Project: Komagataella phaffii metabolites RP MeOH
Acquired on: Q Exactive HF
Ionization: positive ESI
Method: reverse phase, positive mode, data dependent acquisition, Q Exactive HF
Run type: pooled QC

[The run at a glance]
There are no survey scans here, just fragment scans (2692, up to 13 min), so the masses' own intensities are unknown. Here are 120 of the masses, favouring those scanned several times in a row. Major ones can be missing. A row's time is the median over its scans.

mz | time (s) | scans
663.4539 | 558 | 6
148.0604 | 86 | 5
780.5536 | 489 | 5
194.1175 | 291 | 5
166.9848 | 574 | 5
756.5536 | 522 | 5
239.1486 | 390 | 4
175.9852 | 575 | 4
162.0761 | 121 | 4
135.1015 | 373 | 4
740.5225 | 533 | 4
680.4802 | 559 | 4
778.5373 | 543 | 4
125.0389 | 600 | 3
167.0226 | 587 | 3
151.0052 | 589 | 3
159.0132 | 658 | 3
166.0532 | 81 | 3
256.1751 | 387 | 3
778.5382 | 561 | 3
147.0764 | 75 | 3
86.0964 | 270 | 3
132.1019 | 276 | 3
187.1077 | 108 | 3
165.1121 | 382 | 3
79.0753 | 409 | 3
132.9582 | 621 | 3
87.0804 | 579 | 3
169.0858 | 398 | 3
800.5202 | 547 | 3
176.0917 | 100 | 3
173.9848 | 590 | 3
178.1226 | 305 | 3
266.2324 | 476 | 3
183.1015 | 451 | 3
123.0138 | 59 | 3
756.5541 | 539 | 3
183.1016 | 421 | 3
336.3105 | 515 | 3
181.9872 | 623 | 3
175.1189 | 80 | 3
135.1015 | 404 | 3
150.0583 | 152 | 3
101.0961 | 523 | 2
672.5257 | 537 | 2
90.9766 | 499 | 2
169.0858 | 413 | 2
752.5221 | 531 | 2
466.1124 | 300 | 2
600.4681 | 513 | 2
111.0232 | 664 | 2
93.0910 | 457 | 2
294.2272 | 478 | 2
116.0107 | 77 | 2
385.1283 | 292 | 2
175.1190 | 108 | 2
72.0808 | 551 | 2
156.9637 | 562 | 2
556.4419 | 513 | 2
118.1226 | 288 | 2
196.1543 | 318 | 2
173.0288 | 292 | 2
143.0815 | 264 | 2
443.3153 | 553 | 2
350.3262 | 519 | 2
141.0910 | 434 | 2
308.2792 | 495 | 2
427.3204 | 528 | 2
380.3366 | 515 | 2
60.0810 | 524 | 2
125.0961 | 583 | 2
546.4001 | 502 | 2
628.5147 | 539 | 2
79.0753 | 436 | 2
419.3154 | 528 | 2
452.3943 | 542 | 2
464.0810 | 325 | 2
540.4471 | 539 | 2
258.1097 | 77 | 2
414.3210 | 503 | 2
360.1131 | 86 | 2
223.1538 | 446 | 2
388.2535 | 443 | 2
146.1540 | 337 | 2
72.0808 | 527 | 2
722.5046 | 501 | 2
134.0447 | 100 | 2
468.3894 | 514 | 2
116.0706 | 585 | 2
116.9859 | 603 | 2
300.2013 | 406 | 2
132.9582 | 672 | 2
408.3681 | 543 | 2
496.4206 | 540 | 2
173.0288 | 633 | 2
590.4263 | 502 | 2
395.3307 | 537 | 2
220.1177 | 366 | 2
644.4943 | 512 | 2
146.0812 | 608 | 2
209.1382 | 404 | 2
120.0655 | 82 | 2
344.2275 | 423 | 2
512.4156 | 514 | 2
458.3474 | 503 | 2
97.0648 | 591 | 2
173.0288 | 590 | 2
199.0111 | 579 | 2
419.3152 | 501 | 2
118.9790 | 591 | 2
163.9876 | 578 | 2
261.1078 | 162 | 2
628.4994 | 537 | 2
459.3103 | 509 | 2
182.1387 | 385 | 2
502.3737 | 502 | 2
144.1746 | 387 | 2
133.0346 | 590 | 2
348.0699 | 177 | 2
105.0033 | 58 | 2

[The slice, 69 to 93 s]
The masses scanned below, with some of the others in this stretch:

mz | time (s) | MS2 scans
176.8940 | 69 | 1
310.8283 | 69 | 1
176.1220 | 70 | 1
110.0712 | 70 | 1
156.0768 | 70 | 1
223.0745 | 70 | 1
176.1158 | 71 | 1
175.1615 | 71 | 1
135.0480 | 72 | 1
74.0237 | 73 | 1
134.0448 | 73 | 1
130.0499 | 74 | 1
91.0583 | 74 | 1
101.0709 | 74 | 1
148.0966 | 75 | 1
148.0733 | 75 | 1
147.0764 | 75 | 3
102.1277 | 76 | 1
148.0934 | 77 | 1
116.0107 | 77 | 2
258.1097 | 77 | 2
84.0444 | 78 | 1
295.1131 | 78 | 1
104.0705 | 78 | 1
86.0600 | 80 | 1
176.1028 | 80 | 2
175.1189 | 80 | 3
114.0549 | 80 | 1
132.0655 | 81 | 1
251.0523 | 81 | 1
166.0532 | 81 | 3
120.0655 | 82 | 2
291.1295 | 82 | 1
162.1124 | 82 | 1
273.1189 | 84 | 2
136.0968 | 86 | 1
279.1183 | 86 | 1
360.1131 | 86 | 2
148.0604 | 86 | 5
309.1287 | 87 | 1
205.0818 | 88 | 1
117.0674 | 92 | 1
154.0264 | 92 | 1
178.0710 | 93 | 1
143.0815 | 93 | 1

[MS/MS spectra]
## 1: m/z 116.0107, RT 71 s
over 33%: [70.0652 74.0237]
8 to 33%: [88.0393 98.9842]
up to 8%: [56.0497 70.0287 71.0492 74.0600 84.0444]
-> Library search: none. No formula scored well. Mass differences fit NH3 to 98.9842.

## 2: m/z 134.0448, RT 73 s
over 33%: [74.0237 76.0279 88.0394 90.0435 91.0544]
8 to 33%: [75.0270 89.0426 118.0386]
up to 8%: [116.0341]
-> The ion is C4H8NO4+. Some main peaks are unassigned, so the spectrum may be mixed.

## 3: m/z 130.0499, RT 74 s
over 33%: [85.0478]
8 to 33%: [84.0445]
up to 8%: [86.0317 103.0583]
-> The ion is C5H8NO3+. Some main peaks are unassigned, so the spectrum may be mixed.

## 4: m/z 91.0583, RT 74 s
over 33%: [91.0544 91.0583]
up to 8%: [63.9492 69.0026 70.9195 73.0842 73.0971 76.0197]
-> Tentative composition C3H8NO2+. The selected precursor is its M+1 isotope peak.

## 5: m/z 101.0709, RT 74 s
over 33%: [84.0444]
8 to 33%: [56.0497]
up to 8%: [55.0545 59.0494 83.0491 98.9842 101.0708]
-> The ion is C4H9N2O+. (p = 1.00).
Assigned peaks: m/z 101.0708 C4H9N2O+ precursor; m/z 84.0444 C4H6NO+ loss of NH3; m/z 56.0497 C3H6N+ loss of CH3NO

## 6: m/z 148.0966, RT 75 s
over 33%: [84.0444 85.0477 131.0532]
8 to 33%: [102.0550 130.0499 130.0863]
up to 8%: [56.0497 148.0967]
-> The ion is C6H14NO3+. (p = 1.00).
Assigned peaks: m/z 148.0967 C6H14NO3+ precursor; m/z 130.0863 C6H12NO2+ loss of H2O; m/z 102.0550 C4H8NO2+ loss of C2H6O; m/z 84.0444 C4H6NO+

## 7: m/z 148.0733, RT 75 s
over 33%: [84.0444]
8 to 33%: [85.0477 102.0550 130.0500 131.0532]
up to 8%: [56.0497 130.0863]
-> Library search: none. No formula scored well. Small ions: 102.0550 C4H8NO2+, 84.0444 C4H6NO+.

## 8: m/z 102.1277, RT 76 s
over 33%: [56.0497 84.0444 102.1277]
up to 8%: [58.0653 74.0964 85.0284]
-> The ion is C6H16N+. Some main peaks are unassigned, so the spectrum may be mixed.

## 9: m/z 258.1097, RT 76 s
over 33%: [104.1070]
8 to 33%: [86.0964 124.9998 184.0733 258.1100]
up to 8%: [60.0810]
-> Glycero-3-phosphocholine, C8H21NO6P, [M]+, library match (level 2). SMILES C[N+](C)(C)CCOP(=O)(O)OCC(O)CO.
Assigned peaks: m/z 258.1100 C8H21NO6P+ precursor; m/z 184.0733 C5H15NO4P+ loss of C3H6O2; m/z 124.9998 C2H6O4P+ loss of C6H15NO2; m/z 104.1070 C5H14NO+ loss of C3H7O5P; m/z 86.0964 C5H12N+ loss of C3H9O6P; m/z 60.0810 C3H10N+ loss of C5H11O6P

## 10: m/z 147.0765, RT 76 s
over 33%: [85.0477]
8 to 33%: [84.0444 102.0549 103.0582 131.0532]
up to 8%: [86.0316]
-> The ion is C5H11N2O3+. Some main peaks are unassigned, so the spectrum may be mixed.

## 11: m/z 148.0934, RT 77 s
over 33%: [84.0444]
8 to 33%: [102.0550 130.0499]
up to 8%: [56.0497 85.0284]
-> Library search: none. No formula scored well.

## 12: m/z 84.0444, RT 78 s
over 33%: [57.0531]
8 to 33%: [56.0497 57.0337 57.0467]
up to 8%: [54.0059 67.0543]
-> Tentative composition C4H6NO+. May be an in-source fragment. Some main peaks are unassigned, so the spectrum may be mixed.

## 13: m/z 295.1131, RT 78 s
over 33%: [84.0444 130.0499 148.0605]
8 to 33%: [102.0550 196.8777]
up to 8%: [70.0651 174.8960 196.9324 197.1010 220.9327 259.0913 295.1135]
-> The ion is C10H19N2O8+. (p = 1.00). Likely class: Carboxylic acids and derivatives.
Assigned peaks: m/z 295.1135 C10H19N2O8+ precursor; m/z 148.0605 C5H10NO4+ loss of C5H9NO4; m/z 130.0499 C5H8NO3+ loss of C5H11NO5; m/z 102.0550 C4H8NO2+ loss of C6H11NO6; m/z 84.0444 C4H6NO+

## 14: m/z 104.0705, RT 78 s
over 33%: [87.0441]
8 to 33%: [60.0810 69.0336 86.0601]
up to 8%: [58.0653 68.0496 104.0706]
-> Putatively gamma-Aminobutyric acid (C4H9NO2, [M+H]+): OC(=O)CCCN Alternative with the same formula: 3-aminoisobutanoic acid (CC(CN)C(=O)O).
Assigned peaks: m/z 104.0706 C4H10NO2+ precursor; m/z 87.0441 C4H7O2+ loss of NH3; m/z 86.0601 C4H8NO+ loss of H2O; m/z 69.0336 C4H5O+ loss of H2O + NH3; m/z 68.0496 C4H6N+ loss of 2 H2O; m/z 60.0810 C3H10N+ loss of CO2

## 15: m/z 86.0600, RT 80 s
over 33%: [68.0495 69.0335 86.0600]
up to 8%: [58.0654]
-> Tentatively 2-Pyrrolidinone, OC1=NCCC1 or a related isomer (C4H7NO, [M+H]+). (p = 0.65).
Ranked candidates: 2-Pyrrolidinone, OC1=NCCC1 as [M+H]+: 33%; gamma-Aminobutyric acid, NCCCC(=O)O as [M+H-H2O]+: 5%; other: 62%
Assigned peaks: m/z 86.0600 C4H8NO+ precursor; m/z 69.0335 C4H5O+ loss of NH3; m/z 68.0495 C4H6N+ loss of H2O; m/z 58.0654 C3H8N+ loss of CO

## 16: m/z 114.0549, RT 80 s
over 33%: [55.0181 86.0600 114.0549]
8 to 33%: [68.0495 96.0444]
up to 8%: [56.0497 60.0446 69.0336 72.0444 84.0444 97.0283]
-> The ion is C5H8NO2+. May be an in-source fragment. (p = 1.00).
Assigned peaks: m/z 114.0549 C5H8NO2+ precursor; m/z 96.0444 C5H6NO+ loss of H2O; m/z 86.0600 C4H8NO+ loss of CO; m/z 69.0336 C4H5O+ loss of CH3NO; m/z 68.0495 C4H6N+ loss of CH2O2; m/z 55.0181 C3H3O+ loss of C2H5NO

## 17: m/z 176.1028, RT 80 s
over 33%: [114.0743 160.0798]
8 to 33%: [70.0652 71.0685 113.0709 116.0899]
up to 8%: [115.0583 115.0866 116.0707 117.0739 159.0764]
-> [M+H]+ of C6H13N3O3, probably Citrulline, NC(=O)NCCCC(N)C(=O)O. Some main peaks are unassigned, so the spectrum may be mixed.

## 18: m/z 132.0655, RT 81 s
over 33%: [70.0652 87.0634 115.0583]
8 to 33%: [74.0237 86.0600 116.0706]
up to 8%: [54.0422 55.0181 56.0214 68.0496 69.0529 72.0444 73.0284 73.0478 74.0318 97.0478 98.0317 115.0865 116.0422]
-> Likely formula C5H9NO3 ([M+H]+, ion C5H10NO3+). Some main peaks are unassigned, so the spectrum may be mixed.

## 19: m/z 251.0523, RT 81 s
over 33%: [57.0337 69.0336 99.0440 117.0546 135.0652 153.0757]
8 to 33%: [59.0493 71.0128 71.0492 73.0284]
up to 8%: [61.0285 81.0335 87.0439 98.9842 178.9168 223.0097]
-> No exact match. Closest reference: Sorbitol-6-phosphate, O=P(O)(O)OCC(O)C(O)C(O)C(O)CO ([M+H]+ 263.0526), shifted by -12.0000 (-C). That gives C5H16O9P+. The scaffold is a hypothesis.
Assigned peaks: m/z 153.0757 C5H13O5+ loss of H3PO4; m/z 135.0652 C5H11O4+; m/z 117.0546 C5H9O3+; m/z 99.0440 C5H7O2+; m/z 98.9842 H4O4P+ loss of C5H12O5; m/z 87.0439 C4H7O2+; m/z 81.0335 C5H5O+; m/z 73.0284 C3H5O2+; m/z 71.0492 C4H7O+; m/z 69.0336 C4H5O+; m/z 61.0285 C2H5O2+; m/z 59.0493 C3H7O+; m/z 57.0337 C3H5O+

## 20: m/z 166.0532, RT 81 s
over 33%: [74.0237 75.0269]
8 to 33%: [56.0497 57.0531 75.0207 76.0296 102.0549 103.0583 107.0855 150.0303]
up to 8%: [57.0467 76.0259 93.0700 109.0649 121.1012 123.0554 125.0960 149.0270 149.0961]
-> [M+H]+ of C5H11NO3S; best candidate, uncertain: Methionine sulfoxide, C[S+]([O-])CCC(N)C(=O)O. (p = 0.69).
Ranked candidates for C5H11NO3S [M+H]+: Methionine sulfoxide, C[S+]([O-])CCC(N)C(=O)O: 69%; other: 31%
Assigned peaks: m/z 102.0549 C4H8NO2+ loss of CH4OS; m/z 75.0269 C3H7S+ loss of C2H5NO3; m/z 74.0237 C2H4NO2+ loss of C3H8OS; m/z 56.0497 C3H6N+ loss of C2H6O3S

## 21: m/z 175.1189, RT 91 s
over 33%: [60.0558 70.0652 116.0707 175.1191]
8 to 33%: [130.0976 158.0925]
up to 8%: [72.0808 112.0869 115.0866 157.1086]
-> C6H14N4O2, seen as [M+H]+. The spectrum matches Arginine, N=C(N)NCCCC(N)C(=O)O (MSI level 2). Stereochemistry is not determined.
Assigned peaks: m/z 175.1191 C6H15N4O2+ precursor; m/z 158.0925 C6H12N3O2+ loss of NH3; m/z 157.1086 C6H13N4O+ loss of H2O; m/z 130.0976 C5H12N3O+ loss of CH3NO; m/z 116.0707 C5H10NO2+ from *CCCC(N)C(=O)O; m/z 115.0866 C5H11N2O+ loss of CH4N2O; m/z 112.0869 C5H10N3+ loss of CH5NO2; m/z 72.0808 C4H10N+ loss of C2H5N3O2; m/z 70.0652 C4H8N+ loss of C2H7N3O2

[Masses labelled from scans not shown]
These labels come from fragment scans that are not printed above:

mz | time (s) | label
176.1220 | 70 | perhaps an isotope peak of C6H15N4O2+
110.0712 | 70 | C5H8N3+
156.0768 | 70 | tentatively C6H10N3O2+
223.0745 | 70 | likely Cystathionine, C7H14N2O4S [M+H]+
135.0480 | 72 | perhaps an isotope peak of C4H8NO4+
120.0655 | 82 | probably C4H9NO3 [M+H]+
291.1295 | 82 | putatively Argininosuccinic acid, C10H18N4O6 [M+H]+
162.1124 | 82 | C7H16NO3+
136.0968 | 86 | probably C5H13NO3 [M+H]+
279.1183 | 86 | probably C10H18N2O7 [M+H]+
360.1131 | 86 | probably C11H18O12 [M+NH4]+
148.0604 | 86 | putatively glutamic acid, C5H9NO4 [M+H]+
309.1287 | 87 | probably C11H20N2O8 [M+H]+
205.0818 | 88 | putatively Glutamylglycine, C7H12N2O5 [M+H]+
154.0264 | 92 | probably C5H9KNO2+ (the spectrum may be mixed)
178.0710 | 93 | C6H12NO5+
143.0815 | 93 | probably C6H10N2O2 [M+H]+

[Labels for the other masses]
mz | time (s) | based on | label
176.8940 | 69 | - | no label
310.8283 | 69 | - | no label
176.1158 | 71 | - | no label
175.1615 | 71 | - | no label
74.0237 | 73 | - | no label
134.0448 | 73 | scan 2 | probably C4H8NO4+ (the spectrum may be mixed)
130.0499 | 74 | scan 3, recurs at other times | probably C5H8NO3+ (the spectrum may be mixed) (perhaps background, or a peak's tail)
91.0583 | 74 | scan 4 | perhaps an isotope peak of C3H8NO2+
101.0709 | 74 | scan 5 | C4H9N2O+
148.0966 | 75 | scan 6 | C6H14NO3+
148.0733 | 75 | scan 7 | no label
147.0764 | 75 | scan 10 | probably C5H11N2O3+ (the spectrum may be mixed)
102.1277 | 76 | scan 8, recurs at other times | probably C6H16N+ (the spectrum may be mixed) (perhaps background, or a peak's tail)
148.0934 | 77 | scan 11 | no label
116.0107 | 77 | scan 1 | no label
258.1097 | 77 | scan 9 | putatively Glycero-3-phosphocholine, C8H21NO6P [M]+
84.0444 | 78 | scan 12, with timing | probably [M+H-2H2O]+ of the molecule that gives 120.0655 (C4H9NO3)
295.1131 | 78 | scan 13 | C10H19N2O8+
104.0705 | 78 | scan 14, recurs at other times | putatively gamma-Aminobutyric acid or an isomer, C4H9NO2 [M+H]+ (perhaps background, or a peak's tail)
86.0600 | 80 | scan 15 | tentatively 2-Pyrrolidinone or an isomer, C4H7NO [M+H]+
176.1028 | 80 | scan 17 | likely Citrulline, C6H13N3O3 [M+H]+ (the spectrum may be mixed)
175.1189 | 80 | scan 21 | putatively Arginine, C6H14N4O2 [M+H]+
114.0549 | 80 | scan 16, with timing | probably [M+H-H2O]+ of the molecule that gives 132.0655 (C5H9NO3)
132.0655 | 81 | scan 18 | probably C5H9NO3 [M+H]+ (the spectrum may be mixed)
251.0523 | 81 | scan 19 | C5H16O9P+
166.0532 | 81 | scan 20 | tentatively Methionine sulfoxide, C5H11NO3S [M+H]+
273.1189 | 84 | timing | probably [M+H-H2O]+ of the molecule that gives 291.1295 (putatively Argininosuccinic acid)
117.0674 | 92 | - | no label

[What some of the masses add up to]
- At 81 s, 2 masses probably come from one molecule, C5H9NO3: 132.0655 [M+H]+ and 114.0549 [M+H-H2O]+.
- At 82 s, 2 masses probably come from one molecule, C4H9NO3: 120.0655 [M+H]+ and 84.0444 [M+H-2H2O]+.
- At 82 s, 2 masses probably come from one molecule, putatively Argininosuccinic acid (C10H18N4O6): 291.1295 [M+H]+ and 273.1189 [M+H-H2O]+.